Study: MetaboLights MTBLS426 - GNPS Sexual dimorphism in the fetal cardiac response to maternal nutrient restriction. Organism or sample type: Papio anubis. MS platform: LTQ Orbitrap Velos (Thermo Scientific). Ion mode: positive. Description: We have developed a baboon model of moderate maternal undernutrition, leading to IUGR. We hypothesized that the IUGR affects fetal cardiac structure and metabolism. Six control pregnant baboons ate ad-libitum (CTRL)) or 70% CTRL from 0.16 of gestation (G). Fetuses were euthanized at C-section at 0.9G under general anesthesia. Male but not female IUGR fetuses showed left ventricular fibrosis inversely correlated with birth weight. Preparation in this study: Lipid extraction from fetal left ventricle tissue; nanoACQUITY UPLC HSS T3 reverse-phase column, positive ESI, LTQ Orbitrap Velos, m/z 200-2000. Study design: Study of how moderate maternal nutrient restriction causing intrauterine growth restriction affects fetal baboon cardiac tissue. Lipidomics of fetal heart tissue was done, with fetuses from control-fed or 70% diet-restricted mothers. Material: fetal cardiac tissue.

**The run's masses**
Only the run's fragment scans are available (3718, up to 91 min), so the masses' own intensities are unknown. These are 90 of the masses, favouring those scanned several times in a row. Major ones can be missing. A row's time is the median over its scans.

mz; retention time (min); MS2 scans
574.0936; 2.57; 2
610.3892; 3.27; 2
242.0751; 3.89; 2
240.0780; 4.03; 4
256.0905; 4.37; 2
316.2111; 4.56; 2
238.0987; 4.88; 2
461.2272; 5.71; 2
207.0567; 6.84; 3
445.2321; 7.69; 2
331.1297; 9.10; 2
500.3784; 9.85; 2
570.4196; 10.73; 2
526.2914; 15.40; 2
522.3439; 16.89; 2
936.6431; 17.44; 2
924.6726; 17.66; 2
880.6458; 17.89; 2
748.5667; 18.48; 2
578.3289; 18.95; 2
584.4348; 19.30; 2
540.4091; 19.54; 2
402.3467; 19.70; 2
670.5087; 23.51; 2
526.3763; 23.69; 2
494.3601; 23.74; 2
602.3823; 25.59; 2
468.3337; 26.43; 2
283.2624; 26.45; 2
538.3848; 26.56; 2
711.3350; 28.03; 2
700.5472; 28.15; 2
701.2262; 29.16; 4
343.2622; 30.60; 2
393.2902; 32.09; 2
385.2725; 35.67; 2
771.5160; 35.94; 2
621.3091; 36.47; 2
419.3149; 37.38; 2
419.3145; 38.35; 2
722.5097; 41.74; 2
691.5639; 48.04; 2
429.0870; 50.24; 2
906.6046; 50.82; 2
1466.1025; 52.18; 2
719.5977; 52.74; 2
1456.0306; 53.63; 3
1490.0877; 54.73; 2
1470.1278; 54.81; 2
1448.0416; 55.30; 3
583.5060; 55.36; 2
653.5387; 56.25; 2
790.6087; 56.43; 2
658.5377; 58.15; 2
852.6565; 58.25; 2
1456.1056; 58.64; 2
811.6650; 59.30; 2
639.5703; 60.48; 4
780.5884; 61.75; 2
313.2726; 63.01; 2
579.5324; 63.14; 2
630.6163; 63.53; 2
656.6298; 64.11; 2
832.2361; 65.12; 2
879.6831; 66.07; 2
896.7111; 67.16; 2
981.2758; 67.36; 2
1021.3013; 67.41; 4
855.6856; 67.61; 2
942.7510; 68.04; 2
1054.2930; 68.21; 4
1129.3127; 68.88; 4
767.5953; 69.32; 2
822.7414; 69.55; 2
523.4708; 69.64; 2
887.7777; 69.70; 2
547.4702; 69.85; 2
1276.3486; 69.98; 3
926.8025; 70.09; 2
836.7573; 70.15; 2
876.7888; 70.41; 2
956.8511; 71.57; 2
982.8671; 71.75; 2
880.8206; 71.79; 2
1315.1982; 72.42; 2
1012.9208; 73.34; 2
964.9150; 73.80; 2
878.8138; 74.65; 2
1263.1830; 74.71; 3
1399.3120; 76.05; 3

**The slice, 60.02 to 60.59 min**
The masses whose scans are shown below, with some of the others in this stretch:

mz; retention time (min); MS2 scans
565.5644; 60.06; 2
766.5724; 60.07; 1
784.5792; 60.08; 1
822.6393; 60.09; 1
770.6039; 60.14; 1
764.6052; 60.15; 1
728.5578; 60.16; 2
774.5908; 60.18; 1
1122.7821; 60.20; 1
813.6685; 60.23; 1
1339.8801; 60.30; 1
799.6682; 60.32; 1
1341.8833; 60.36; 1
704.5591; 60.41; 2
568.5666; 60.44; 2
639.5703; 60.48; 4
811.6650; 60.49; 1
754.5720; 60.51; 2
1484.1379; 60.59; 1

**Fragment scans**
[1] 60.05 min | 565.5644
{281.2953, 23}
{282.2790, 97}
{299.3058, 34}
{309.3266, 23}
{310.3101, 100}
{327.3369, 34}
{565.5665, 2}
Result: Likely N-[2-(hexadecanoylamino)ethyl]octadecanamide, CCCCCCCCCCCCCCCCCC(=O)NCCNC(=O)CCCCCCCCCCCCCCC or a close isomer (C36H72N2O2, [M+H]+). (p = 0.73). Class: Fatty Acyls.
Fragment ions:
- 281.2953: C18H37N2+
- 282.2790: C18H36NO+
- 299.3058: C18H39N2O+
- 309.3266: C20H41N2+
- 310.3101: C20H40NO+
- 327.3369: C20H43N2O+
- 565.5665: C36H73N2O2+ precursor

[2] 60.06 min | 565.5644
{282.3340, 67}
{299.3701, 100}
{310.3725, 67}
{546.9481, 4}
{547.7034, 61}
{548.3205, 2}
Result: The ion is C36H73N2O2+. A better scan would help confirm this. Some main peaks are unassigned, so the spectrum may be mixed.

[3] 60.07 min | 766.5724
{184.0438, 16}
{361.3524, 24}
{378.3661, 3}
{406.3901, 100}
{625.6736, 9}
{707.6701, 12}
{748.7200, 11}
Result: Best ion formula, uncertain: C44H81NO7P+. Some main peaks are unassigned, so the spectrum may be mixed.

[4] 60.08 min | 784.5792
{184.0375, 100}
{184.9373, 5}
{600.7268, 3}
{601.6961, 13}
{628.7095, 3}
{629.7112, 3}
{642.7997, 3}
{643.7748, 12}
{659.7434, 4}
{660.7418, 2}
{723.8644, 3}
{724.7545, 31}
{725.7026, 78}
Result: Best ion formula, uncertain: C44H83NO8P+. A better scan would help confirm this. Some main peaks are unassigned, so the spectrum may be mixed.

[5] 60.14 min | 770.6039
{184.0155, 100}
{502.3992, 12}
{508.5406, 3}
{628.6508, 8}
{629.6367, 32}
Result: Likely the lipid PC O-36:3 (C44H84NO7P, [M+H]+). (p = 0.72).
Fragment ions:
- 184.0155: C7H7NO3P+
- 502.3992: C28H57NO4P+

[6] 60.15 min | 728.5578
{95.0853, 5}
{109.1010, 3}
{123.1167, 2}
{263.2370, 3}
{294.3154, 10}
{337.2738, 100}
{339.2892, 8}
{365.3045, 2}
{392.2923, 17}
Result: C41H79NO7P+; most likely C41H78NO7P as [M+H]+. No structure assigned. (p = 1.00). Class: Glycerophospholipids.
Fragment ions:
- 95.0853: C7H11+
- 294.3154: C20H40N+
- 337.2738: C21H37O3+
- 339.2892: C21H39O3+

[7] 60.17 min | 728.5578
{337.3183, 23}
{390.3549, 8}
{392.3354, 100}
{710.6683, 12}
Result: The ion is C41H79NO7P+. A better scan would help confirm this.

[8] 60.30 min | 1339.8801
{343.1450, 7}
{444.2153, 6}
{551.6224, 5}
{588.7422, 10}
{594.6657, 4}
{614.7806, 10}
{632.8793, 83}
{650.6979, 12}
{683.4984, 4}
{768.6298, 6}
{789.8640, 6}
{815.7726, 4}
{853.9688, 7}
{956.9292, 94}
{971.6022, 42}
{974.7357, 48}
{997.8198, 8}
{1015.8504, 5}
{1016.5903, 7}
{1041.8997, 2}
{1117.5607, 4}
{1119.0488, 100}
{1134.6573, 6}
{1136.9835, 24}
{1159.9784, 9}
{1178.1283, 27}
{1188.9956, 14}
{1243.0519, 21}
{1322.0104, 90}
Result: Best ion formula, uncertain: C68H127N2O23+. Another ion of the same compound would help confirm this. Some main peaks are unassigned, so the spectrum may be mixed.

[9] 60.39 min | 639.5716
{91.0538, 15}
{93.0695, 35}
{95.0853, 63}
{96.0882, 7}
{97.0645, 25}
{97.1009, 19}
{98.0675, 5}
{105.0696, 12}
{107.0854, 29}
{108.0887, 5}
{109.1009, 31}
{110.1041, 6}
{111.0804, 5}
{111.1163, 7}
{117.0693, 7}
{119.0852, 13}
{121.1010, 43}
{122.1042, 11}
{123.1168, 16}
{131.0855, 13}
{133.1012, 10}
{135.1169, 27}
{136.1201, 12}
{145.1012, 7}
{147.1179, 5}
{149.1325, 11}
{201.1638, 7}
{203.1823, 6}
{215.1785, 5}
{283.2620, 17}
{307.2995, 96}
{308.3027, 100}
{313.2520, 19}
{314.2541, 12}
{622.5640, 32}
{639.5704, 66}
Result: Best ion formula, uncertain: C43H75O3+. (p = 0.75).
Fragment ions:
- 91.0538: C7H7+
- 93.0695: C7H9+
- 95.0853: C7H11+
- 97.0645: C6H9O+
- 97.1009: C7H13+
- 105.0696: C8H9+
- 107.0854: C8H11+
- 109.1009: C8H13+
- 111.0804: C7H11O+
- 111.1163: C8H15+
- 117.0693: C9H9+
- 119.0852: C9H11+
- 121.1010: C9H13+
- 123.1168: C9H15+
- 131.0855: C10H11+
- 133.1012: C10H13+
- 135.1169: C10H15+
- 145.1012: C11H13+
- 149.1325: C11H17+
- 201.1638: C15H21+
- 215.1785: C16H23+
- 283.2620: C18H35O2+
- 307.2995: C21H39O+
- 313.2520: C22H33O+
- 622.5640: C43H74O2+•
- 639.5704: C43H75O3+ precursor

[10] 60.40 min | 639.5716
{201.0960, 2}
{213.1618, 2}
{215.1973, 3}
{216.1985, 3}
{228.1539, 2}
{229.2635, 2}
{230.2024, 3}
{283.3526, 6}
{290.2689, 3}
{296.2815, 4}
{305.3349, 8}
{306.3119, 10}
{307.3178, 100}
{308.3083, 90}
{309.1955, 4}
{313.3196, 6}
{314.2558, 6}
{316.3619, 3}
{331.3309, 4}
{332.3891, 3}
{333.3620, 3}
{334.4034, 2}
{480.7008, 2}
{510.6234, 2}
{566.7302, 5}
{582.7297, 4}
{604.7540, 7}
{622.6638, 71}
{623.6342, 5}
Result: Best ion formula, uncertain: C43H75O3+. A better scan would help confirm this. Some main peaks are unassigned, so the spectrum may be mixed.

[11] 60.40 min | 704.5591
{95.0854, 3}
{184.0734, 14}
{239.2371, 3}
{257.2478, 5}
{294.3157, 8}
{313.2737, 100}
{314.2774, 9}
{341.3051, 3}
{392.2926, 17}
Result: PE O-34:1, C39H78NO7P, [M+H]+ (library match). Compound class: ether phosphatidylethanolamine.
Fragment ions:
- 95.0854: C7H11+
- 184.0734: C5H15NO4P+
- 239.2371: C16H31O+
- 257.2478: C16H33O2+
- 294.3157: C20H40N+
- 313.2737: C19H37O3+
- 341.3051: C21H41O3+
- 392.2926: C20H43NO4P+

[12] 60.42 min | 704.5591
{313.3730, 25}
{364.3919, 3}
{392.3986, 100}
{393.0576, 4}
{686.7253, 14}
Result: Best ion formula, uncertain: C39H79NO7P+. (p = 0.56)

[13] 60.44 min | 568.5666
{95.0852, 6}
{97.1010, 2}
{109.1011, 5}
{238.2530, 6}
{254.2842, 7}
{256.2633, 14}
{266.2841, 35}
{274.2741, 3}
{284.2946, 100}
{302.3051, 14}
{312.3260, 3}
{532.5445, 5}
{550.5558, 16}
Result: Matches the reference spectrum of Cer 36:0;O2: C36H73NO3, ion [M+H]+. (ceramide).
Fragment ions:
- 95.0852: C7H11+
- 97.1010: C7H13+
- 109.1011: C8H13+
- 238.2530: C16H32N+
- 254.2842: C17H36N+
- 256.2633: C16H34NO+
- 266.2841: C18H36N+
- 274.2741: C16H36NO2+
- 284.2946: C18H38NO+
- 302.3051: C18H40NO2+
- 312.3260: C20H42NO+
- 532.5445: C36H70NO+ (2 H2O lost)
- 550.5558: C36H72NO2+ (H2O lost)

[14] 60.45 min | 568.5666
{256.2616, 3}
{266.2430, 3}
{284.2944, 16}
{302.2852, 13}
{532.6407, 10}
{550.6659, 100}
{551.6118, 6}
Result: Best ion formula, uncertain: C36H74NO3+. Some main peaks are unassigned, so the spectrum may be mixed.

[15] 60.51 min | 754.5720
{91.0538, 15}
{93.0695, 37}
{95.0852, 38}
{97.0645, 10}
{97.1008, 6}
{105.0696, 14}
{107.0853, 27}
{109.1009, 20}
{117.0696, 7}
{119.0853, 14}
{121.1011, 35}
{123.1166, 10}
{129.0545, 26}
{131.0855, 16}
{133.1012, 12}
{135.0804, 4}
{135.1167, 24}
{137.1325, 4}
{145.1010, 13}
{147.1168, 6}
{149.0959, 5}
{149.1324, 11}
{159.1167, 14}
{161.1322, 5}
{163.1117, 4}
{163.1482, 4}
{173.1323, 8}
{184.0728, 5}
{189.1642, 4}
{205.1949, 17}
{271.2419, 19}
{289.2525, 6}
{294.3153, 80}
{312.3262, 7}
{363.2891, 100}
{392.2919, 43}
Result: The ion is C43H81NO7P+. (p = 1.00). Class: Glycerophospholipids.
Fragment ions:
- 91.0538: C7H7+
- 93.0695: C7H9+
- 95.0852: C7H11+
- 97.0645: C6H9O+
- 97.1008: C7H13+
- 105.0696: C8H9+
- 107.0853: C8H11+
- 109.1009: C8H13+
- 117.0696: C9H9+
- 119.0853: C9H11+
- 121.1011: C9H13+
- 123.1166: C9H15+
- 129.0545: C6H9O3+
- 131.0855: C10H11+
- 133.1012: C10H13+
- 135.0804: C9H11O+
- 135.1167: C10H15+
- 145.1010: C11H13+
- 147.1168: C11H15+
- 149.0959: C10H13O+
- 149.1324: C11H17+
- 159.1167: C12H15+
- 161.1322: C12H17+
- 163.1482: C12H19+
- 173.1323: C13H17+
- 184.0728: C5H15NO4P+
- 205.1949: C15H25+
- 271.2419: C20H31+
- 289.2525: C20H33O+
- 294.3153: C20H40N+
- 312.3262: C20H42NO+
- 363.2891: C23H39O3+
- 392.2919: C20H43NO4P+

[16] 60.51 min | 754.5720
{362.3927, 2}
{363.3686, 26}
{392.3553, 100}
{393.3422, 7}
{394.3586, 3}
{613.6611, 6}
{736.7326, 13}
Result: The ion is C43H81NO7P+. (p = 0.98) Class: Glycerophospholipids. A better scan would help confirm this.

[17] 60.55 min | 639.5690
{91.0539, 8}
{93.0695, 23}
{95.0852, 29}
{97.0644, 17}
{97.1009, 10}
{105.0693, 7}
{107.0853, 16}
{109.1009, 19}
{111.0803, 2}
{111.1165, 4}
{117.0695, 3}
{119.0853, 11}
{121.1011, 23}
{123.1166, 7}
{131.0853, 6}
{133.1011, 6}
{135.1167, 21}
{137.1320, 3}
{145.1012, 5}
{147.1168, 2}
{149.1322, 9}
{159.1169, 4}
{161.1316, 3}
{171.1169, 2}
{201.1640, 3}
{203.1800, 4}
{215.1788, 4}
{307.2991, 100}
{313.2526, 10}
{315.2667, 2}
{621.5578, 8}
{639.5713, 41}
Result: Best ion formula, uncertain: C43H75O3+.
Fragment ions:
- 91.0539: C7H7+
- 93.0695: C7H9+
- 95.0852: C7H11+
- 97.0644: C6H9O+
- 97.1009: C7H13+
- 105.0693: C8H9+
- 107.0853: C8H11+
- 109.1009: C8H13+
- 119.0853: C9H11+
- 121.1011: C9H13+
- 123.1166: C9H15+
- 131.0853: C10H11+
- 133.1011: C10H13+
- 135.1167: C10H15+
- 145.1012: C11H13+
- 149.1322: C11H17+
- 307.2991: C21H39O+
- 313.2526: C22H33O+
- 621.5578: C43H73O2+ (H2O lost)
- 639.5713: C43H75O3+ precursor

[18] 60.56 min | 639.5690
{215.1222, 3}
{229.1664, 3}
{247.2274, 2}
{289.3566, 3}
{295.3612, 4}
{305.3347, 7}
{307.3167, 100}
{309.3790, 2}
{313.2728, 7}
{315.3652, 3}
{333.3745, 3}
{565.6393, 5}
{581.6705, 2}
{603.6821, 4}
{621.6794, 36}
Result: Best ion formula, uncertain: C43H75O3+. A better scan would help confirm this. Some main peaks are unassigned, so the spectrum may be mixed.

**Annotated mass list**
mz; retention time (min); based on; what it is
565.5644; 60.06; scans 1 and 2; likely N-[2-(hexadecanoylamino)ethyl]octadecanamide or an isomer, C36H72N2O2 [M+H]+, usually a lab contaminant
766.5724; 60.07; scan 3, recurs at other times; tentatively C44H81NO7P+ (the spectrum may be mixed) (perhaps background, or a peak's tail)
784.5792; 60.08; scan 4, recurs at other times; tentatively C44H83NO8P+ (the spectrum may be mixed) (perhaps background, or a peak's tail)
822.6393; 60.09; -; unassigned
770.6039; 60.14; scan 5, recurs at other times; likely PC O-36:3, C44H84NO7P [M+H]+ (perhaps background, or a peak's tail)
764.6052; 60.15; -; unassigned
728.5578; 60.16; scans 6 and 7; probably C41H78NO7P [M+H]+
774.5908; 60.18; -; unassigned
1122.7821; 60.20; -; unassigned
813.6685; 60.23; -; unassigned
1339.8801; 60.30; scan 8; tentatively C68H127N2O23+ (the spectrum may be mixed)
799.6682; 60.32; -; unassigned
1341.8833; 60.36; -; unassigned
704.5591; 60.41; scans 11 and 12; putatively PE O-34:1, C39H78NO7P [M+H]+
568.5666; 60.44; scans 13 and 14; putatively Cer 36:0;O2, C36H73NO3 [M+H]+
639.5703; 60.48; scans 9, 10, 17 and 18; tentatively C43H75O3+
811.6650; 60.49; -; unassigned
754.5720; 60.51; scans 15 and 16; C43H81NO7P+
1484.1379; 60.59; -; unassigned